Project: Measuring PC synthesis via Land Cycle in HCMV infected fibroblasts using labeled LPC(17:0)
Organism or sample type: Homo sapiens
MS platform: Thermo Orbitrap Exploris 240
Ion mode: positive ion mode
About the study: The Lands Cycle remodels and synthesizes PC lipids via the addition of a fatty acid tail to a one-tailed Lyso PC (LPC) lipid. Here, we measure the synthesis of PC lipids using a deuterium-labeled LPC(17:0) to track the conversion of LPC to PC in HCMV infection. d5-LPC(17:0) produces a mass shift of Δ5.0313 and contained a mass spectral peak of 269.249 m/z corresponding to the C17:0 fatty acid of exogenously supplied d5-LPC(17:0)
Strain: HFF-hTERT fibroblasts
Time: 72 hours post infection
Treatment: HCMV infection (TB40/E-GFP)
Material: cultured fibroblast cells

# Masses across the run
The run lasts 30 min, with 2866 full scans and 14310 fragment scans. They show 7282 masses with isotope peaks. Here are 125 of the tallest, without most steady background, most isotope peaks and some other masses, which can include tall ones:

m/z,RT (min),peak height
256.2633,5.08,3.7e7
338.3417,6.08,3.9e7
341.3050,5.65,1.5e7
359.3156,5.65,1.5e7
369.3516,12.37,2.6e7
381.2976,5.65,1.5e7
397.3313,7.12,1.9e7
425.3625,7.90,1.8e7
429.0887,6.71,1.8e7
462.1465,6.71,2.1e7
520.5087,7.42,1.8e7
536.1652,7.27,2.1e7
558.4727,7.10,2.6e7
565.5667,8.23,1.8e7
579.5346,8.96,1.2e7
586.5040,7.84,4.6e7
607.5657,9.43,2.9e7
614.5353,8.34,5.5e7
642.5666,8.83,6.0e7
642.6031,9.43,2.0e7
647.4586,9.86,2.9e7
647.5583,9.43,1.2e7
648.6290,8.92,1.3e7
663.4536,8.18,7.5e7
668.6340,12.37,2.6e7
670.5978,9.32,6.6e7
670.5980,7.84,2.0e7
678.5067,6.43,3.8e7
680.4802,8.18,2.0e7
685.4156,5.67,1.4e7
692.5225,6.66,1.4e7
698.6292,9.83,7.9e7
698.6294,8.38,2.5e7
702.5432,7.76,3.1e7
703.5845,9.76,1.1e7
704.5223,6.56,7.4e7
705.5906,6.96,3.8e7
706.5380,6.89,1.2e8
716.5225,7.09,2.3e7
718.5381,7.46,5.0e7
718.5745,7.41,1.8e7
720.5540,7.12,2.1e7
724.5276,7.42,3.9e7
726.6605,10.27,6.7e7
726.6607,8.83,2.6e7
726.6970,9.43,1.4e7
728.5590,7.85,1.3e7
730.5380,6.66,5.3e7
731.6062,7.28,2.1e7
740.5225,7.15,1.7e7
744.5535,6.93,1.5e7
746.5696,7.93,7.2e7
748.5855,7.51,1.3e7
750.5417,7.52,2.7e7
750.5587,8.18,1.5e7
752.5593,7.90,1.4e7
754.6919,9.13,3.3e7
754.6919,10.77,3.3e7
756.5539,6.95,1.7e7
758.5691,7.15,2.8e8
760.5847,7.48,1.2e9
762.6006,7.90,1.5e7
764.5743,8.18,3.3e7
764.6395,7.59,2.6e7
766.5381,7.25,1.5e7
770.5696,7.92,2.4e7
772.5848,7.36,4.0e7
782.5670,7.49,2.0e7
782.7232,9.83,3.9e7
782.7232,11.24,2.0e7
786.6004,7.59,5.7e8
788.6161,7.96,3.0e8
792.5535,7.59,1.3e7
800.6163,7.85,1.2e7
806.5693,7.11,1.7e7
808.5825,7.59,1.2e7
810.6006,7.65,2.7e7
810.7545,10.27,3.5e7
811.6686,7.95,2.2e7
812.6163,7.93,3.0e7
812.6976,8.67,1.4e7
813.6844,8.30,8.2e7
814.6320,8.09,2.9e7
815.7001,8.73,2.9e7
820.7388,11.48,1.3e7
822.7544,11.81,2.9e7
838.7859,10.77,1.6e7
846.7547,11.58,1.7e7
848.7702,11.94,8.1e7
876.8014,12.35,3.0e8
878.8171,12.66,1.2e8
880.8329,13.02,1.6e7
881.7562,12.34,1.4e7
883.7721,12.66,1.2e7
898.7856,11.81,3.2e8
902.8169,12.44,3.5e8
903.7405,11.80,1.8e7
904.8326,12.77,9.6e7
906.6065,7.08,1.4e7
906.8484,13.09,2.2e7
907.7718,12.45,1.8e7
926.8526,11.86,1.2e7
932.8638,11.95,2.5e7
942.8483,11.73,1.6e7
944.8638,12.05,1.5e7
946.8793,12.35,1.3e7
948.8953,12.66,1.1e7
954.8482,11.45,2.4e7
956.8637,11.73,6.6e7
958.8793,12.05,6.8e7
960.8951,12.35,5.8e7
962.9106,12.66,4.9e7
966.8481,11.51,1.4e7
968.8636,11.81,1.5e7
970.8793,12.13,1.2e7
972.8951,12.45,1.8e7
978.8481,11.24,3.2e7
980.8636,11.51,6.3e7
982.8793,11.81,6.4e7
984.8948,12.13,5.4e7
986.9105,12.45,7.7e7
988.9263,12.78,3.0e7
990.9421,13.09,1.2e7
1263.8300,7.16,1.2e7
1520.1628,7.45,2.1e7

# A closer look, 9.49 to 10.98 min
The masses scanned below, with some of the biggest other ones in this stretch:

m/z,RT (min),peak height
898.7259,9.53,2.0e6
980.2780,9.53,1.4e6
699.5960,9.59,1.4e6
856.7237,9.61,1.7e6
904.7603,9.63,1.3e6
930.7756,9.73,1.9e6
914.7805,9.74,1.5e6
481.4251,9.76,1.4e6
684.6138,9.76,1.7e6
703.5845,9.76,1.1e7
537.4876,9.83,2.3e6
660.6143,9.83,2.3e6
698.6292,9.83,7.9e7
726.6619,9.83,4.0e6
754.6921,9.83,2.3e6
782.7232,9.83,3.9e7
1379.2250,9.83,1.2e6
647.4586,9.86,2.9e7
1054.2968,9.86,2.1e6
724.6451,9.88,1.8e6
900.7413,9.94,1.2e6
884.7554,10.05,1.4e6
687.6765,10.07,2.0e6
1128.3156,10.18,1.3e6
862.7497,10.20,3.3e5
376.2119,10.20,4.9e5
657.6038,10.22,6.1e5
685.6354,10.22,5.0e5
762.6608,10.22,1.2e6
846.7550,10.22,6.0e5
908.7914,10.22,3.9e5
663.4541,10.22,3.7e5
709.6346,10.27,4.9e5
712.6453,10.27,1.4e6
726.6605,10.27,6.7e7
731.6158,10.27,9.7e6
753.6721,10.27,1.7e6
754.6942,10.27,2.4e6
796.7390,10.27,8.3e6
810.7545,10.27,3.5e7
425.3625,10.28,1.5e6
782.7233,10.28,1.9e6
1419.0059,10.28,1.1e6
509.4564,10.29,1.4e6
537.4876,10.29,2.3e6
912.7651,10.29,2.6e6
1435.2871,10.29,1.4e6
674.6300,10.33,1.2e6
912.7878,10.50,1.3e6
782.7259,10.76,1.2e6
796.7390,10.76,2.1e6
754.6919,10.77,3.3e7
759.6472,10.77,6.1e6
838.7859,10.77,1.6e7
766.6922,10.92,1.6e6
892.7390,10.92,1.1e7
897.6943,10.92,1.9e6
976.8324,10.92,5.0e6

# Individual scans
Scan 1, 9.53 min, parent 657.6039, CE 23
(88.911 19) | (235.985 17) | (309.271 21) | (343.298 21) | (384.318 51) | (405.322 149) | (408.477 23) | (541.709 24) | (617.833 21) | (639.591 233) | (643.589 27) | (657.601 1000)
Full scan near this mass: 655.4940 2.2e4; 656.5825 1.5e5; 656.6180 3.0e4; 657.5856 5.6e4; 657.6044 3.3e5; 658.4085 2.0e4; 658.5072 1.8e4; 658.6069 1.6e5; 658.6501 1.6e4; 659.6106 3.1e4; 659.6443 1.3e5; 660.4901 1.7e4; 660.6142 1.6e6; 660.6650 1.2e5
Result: Formula candidates: C40H81O6+, score 0.74. If right, neutral C40H80O6, [M+H]+. If C40H81O6+: assigned product ions: 639.591 C40H79O5+, 405.322 C22H45O6+.

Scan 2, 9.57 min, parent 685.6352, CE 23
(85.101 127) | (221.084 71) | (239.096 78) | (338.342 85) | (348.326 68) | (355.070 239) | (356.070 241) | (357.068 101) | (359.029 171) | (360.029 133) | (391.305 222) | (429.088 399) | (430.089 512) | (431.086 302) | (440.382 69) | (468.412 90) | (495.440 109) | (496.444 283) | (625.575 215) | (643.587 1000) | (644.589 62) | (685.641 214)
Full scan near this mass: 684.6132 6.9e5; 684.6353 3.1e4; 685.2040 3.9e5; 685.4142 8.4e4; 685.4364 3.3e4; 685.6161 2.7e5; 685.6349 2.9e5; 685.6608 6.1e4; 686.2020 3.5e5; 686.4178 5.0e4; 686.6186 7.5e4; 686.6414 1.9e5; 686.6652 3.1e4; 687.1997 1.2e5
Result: Losses from the precursor: C3H6 to 643.587. The spectrum may be mixed.

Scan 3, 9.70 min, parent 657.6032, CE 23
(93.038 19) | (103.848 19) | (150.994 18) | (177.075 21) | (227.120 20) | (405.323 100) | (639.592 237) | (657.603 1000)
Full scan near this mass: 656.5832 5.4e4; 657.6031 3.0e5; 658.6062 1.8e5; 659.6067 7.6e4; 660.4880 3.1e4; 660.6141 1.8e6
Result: Formula candidates: C41H77N4O2+, score 0.10. Losses from the precursor: H2O to 639.592.

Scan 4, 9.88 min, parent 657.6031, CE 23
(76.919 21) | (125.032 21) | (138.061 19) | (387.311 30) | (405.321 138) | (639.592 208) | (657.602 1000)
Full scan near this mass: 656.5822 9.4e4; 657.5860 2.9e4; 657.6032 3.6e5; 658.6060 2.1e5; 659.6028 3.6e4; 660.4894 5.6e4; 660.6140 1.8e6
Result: Fragment formulas: 639.592 C40H79O5+, 405.321 C22H45O6+, 387.311 C22H43O5+. Ion formula probably C40H81O6+.

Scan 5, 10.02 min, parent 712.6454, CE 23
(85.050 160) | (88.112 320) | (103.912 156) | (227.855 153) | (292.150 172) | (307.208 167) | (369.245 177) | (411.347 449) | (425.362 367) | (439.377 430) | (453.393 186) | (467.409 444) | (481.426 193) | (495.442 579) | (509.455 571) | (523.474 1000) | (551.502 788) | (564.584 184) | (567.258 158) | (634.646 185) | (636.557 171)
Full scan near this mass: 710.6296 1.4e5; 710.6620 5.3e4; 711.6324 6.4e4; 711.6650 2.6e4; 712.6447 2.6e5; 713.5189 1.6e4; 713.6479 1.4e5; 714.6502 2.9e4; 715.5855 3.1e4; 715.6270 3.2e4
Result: Fragments: 551.502 C35H67O4+, 495.442 C31H59O4+. The ion is C43H86NO6+.

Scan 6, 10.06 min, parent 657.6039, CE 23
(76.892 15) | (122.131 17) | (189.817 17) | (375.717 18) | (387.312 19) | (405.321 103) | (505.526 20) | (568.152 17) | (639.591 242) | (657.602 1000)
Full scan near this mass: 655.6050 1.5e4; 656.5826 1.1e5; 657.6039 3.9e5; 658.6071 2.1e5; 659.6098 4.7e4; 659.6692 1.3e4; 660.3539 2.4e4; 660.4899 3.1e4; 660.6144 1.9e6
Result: Assigned product ions: 639.591 C40H79O5+, 405.321 C22H45O6+. Ion formula probably C40H81O6+.

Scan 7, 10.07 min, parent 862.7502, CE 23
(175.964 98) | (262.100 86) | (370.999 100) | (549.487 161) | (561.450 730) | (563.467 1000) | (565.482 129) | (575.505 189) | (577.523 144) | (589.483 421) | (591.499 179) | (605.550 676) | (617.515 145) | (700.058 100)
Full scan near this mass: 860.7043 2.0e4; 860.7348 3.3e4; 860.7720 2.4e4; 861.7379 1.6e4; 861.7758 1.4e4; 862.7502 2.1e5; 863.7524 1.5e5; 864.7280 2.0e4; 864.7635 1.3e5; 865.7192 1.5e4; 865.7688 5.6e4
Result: Ion formula probably C53H100NO7+. This spectrum alone may not be enough to confirm it.

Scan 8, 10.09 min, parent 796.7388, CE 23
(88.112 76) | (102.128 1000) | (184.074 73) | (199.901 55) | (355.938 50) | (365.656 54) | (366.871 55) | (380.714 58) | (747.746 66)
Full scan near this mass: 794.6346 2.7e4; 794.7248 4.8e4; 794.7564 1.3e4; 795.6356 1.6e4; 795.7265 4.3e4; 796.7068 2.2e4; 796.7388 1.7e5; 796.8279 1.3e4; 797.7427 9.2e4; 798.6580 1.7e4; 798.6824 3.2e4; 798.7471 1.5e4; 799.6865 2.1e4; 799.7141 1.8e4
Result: The ion is C49H98NO6+.

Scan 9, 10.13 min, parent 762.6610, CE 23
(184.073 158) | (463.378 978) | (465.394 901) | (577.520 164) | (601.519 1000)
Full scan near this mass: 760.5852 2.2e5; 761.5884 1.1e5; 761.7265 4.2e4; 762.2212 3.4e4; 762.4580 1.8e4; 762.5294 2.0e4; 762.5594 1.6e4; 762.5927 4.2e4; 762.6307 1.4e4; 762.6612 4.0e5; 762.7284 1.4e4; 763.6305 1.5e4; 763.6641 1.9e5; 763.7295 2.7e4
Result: Fragments: 601.519 C39H69O4+, 577.520 C37H69O4+, 465.394 C29H53O4+, 463.378 C29H51O4+. triacylglycerol; TG 44:3; C47H84O6; [M+NH4]+.

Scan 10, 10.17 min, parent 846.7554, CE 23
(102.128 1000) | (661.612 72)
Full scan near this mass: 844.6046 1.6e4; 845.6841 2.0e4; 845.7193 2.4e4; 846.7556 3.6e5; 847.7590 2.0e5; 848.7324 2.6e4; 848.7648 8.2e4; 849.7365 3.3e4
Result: Ion formula probably C53H100NO6+.

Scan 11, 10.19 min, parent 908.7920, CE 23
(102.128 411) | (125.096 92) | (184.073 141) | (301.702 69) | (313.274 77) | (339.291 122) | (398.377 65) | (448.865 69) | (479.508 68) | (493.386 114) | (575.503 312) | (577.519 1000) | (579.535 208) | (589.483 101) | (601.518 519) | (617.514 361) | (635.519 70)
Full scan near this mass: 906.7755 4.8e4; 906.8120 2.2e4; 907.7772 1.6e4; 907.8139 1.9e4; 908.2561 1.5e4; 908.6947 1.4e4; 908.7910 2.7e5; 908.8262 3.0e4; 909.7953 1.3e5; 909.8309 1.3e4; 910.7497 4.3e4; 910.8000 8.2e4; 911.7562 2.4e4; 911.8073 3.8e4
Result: The ion is C55H106NO8+. A better scan would help confirm this.

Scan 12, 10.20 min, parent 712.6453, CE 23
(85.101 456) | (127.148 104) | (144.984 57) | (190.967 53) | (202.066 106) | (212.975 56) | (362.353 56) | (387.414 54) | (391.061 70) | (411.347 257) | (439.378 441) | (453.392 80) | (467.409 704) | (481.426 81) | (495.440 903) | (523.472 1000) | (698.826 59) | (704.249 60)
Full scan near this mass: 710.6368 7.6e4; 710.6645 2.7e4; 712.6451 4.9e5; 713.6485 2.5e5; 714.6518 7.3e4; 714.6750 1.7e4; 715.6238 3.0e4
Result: Level 3: TG 40:0 | C43H82O6 | [M+NH4]+.

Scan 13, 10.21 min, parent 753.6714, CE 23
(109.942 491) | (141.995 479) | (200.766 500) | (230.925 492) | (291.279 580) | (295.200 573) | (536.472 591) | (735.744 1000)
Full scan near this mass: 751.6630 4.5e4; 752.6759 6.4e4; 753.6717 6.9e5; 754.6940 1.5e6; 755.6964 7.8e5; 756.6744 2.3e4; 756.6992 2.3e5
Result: The ion is C45H89N2O6+. Another ion of the same compound would help confirm this.

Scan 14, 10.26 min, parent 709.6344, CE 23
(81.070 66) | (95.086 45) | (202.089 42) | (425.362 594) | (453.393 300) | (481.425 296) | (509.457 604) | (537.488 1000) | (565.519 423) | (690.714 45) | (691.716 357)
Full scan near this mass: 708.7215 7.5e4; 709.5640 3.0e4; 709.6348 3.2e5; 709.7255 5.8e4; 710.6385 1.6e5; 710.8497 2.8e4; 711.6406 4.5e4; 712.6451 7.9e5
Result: Fragment formulas: 537.488 C34H65O4+, 509.457 C32H61O4+. Ion C44H85O6+, likely [M+H]+ of C44H84O6; structure open. Class: Glycerolipids.

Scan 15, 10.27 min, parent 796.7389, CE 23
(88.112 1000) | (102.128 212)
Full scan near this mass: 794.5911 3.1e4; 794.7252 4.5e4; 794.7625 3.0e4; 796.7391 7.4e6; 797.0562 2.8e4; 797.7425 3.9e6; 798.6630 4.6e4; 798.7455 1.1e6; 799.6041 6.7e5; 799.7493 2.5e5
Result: The ion is C49H98NO6+. Class: Glycerolipids.

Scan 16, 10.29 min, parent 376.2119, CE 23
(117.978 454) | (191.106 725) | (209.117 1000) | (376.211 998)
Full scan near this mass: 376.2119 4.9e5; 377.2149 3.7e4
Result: Peaks explained: 209.117 C12H17O3+, 191.106 C12H15O2+, 117.978 C2NO5+. Ion formula probably C21H30NO5+.

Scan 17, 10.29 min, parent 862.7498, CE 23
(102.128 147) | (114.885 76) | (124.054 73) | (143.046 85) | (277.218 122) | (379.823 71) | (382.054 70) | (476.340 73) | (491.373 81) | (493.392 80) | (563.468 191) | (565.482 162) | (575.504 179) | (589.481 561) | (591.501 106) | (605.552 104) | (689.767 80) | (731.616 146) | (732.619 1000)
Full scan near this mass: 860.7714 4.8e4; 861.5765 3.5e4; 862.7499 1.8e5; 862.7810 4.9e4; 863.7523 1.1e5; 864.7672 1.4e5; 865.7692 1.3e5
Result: Ion formula probably C53H100NO7+. This spectrum alone may not be enough to confirm it.

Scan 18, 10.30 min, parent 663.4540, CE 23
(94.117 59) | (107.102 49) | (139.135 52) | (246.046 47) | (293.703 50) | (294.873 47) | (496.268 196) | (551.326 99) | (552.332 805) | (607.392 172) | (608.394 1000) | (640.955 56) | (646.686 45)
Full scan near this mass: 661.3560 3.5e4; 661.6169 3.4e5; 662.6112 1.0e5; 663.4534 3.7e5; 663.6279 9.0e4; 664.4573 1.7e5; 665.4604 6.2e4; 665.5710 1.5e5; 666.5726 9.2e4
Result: Ion C42H64O4P+, likely [M+H]+ of C42H63O4P; structure open.

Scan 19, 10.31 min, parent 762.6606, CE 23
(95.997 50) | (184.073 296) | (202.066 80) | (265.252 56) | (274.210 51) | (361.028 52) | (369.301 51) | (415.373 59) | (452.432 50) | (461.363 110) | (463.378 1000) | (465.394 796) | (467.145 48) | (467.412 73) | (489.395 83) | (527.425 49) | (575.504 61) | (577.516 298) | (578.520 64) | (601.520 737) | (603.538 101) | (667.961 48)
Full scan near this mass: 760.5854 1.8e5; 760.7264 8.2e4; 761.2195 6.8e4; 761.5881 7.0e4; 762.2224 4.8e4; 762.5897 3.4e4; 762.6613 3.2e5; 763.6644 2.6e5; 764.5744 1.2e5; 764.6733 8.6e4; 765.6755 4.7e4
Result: Fragments: 601.520 C39H69O4+, 575.504 C37H67O4+, 489.395 C31H53O4+, 465.394 C29H53O4+, 463.378 C29H51O4+, 461.363 C29H49O4+. Ion C47H88NO6+, likely [M+NH4]+ of C47H84O6; structure open.

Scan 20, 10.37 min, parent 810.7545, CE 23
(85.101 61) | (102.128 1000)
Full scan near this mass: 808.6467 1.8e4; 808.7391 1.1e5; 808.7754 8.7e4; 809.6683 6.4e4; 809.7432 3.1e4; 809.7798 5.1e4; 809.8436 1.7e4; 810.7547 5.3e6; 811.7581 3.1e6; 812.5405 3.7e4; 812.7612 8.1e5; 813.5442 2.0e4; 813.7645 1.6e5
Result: Ion formula probably C50H100NO6+.

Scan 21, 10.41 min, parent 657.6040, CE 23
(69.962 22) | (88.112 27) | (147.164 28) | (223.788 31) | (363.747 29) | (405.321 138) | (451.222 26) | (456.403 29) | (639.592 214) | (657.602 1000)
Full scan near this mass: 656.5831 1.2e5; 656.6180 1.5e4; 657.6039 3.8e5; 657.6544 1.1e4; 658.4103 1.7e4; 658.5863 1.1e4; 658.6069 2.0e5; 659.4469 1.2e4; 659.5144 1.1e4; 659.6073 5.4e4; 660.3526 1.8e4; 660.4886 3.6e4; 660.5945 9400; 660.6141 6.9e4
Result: Formula candidates: C41H77N4O2+, score 0.28. Losses from the precursor: H2O to 639.592.

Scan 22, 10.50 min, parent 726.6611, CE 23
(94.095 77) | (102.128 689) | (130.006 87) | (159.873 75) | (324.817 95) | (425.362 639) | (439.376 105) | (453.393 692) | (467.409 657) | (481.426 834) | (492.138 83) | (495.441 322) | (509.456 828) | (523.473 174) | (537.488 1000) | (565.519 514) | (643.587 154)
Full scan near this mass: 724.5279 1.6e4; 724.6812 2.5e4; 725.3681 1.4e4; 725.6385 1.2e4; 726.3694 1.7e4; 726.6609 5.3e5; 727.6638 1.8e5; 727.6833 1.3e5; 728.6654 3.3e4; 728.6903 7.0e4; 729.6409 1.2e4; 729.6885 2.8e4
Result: This mass peaks at the same time as that of scan 14, and the two masses fit one molecule, C44H84O6, as [M+H]+ there and [M+NH4]+ here. That would make the ion C44H88NO6+.

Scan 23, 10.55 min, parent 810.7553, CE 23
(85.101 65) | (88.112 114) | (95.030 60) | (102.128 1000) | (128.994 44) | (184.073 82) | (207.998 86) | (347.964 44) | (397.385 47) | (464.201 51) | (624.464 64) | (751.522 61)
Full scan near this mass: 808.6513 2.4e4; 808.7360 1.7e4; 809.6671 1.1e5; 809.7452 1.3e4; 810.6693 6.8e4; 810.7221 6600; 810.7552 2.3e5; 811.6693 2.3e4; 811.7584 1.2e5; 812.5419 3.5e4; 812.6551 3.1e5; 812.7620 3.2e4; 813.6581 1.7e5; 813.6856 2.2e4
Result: Ion formula probably C50H100NO6+. A better scan would help confirm this.

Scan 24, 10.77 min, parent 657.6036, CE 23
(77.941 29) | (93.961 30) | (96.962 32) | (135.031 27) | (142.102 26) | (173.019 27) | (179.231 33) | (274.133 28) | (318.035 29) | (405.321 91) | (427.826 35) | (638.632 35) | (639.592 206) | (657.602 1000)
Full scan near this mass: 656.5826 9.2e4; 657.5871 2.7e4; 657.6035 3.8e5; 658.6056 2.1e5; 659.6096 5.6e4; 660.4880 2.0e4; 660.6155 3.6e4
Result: Formula candidates: C40H81O6+, score 0.71; C41H77N4O2+, score 0.22. If right, neutral C40H80O6, [M+H]+. If C40H81O6+: fragments: 639.592 C40H79O5+, 405.321 C22H45O6+. Losses from the precursor: H2O to 639.592.

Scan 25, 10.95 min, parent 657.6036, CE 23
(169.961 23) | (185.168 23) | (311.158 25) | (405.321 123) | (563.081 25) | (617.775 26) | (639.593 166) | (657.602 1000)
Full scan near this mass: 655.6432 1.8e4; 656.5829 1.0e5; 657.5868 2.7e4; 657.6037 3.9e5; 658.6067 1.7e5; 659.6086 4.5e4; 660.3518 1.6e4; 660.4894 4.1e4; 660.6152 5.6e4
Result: Formula candidates: C40H81O6+, score 0.90. If right, neutral C40H80O6, [M+H]+. If C40H81O6+: assigned ions: 639.593 C40H79O5+, 405.321 C22H45O6+. Losses from the precursor: H2O to 639.593.

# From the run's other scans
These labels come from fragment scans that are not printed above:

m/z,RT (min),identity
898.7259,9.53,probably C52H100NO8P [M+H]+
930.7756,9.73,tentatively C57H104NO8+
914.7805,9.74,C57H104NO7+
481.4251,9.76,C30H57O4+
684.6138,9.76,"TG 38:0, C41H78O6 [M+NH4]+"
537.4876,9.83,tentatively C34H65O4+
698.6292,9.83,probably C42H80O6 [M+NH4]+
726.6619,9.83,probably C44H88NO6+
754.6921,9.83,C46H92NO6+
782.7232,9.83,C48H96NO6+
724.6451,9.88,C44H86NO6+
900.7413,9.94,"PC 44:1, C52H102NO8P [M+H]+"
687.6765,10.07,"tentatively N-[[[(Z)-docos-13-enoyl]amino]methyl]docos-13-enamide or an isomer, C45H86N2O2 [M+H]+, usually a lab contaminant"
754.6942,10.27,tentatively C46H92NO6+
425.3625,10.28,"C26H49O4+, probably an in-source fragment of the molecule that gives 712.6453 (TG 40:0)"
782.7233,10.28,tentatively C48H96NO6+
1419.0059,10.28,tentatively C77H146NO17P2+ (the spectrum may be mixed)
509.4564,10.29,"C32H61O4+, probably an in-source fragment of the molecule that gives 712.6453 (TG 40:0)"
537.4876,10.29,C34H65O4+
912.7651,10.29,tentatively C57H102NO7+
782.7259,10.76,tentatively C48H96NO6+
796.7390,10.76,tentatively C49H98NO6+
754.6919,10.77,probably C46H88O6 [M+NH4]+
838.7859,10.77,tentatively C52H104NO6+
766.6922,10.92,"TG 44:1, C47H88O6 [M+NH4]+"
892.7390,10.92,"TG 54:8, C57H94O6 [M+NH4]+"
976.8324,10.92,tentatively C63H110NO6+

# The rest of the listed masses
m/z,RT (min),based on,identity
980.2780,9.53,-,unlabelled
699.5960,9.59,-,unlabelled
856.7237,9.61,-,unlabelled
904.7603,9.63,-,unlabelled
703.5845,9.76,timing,probably [M+Na]+ of the molecule that gives 698.6292 (C42H80O6)
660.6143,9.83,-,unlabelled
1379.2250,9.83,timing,probably [2M+NH4]+ of the molecule that gives 698.6292 (C42H80O6)
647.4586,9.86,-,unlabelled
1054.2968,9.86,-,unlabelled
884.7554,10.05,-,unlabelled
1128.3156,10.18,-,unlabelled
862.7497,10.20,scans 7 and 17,tentatively C53H100NO7+
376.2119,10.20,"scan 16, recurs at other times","tentatively C21H30NO5+ (perhaps background, or a peak's tail)"
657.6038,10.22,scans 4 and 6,tentatively C40H81O6+
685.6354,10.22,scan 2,unlabelled
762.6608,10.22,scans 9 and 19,"TG 44:3, C47H84O6 [M+NH4]+"
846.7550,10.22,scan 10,tentatively C53H100NO6+
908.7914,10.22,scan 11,probably C55H106NO8+
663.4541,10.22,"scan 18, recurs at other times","probably C42H63O4P [M+H]+ (perhaps background, or a peak's tail)"
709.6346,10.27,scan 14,probably C44H84O6 [M+H]+
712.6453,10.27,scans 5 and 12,"TG 40:0, C43H82O6 [M+NH4]+"
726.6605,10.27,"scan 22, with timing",probably [M+NH4]+ of the molecule that gives 709.6346 (C44H84O6)
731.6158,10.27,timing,probably [M+Na]+ of the molecule that gives 709.6346 (C44H84O6)
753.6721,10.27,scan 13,probably C45H89N2O6+
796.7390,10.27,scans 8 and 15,C49H98NO6+
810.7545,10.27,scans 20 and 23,tentatively C50H100NO6+
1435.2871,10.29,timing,probably [2M+NH4]+ of the molecule that gives 709.6346 (C44H84O6)
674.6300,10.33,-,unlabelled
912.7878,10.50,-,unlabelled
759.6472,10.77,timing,probably [M+Na]+ of the molecule that gives 754.6919 (C46H88O6)
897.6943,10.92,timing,probably [M+Na]+ of the molecule that gives 892.7390 (TG 54:8)

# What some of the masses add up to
- At 9.83 min, 3 masses probably come from one molecule, C42H80O6: 698.6292 [M+NH4]+, 703.5845 [M+Na]+ and 1379.2250 [2M+NH4]+.
- At 10.27 min, 3 masses probably come from one molecule, TG 40:0 (C43H82O6): 712.6453 [M+NH4]+, 425.3625 fragment and 509.4564 fragment.
- At 10.27 min, 4 masses probably come from one molecule, C44H84O6: 709.6346 [M+H]+, 731.6158 [M+Na]+, 726.6605 [M+NH4]+ and 1435.2871 [2M+NH4]+.
- At 10.77 min, 2 masses probably come from one molecule, C46H88O6: 754.6919 [M+NH4]+ and 759.6472 [M+Na]+.
- At 10.92 min, 2 masses probably come from one molecule, TG 54:8 (C57H94O6): 892.7390 [M+NH4]+ and 897.6943 [M+Na]+.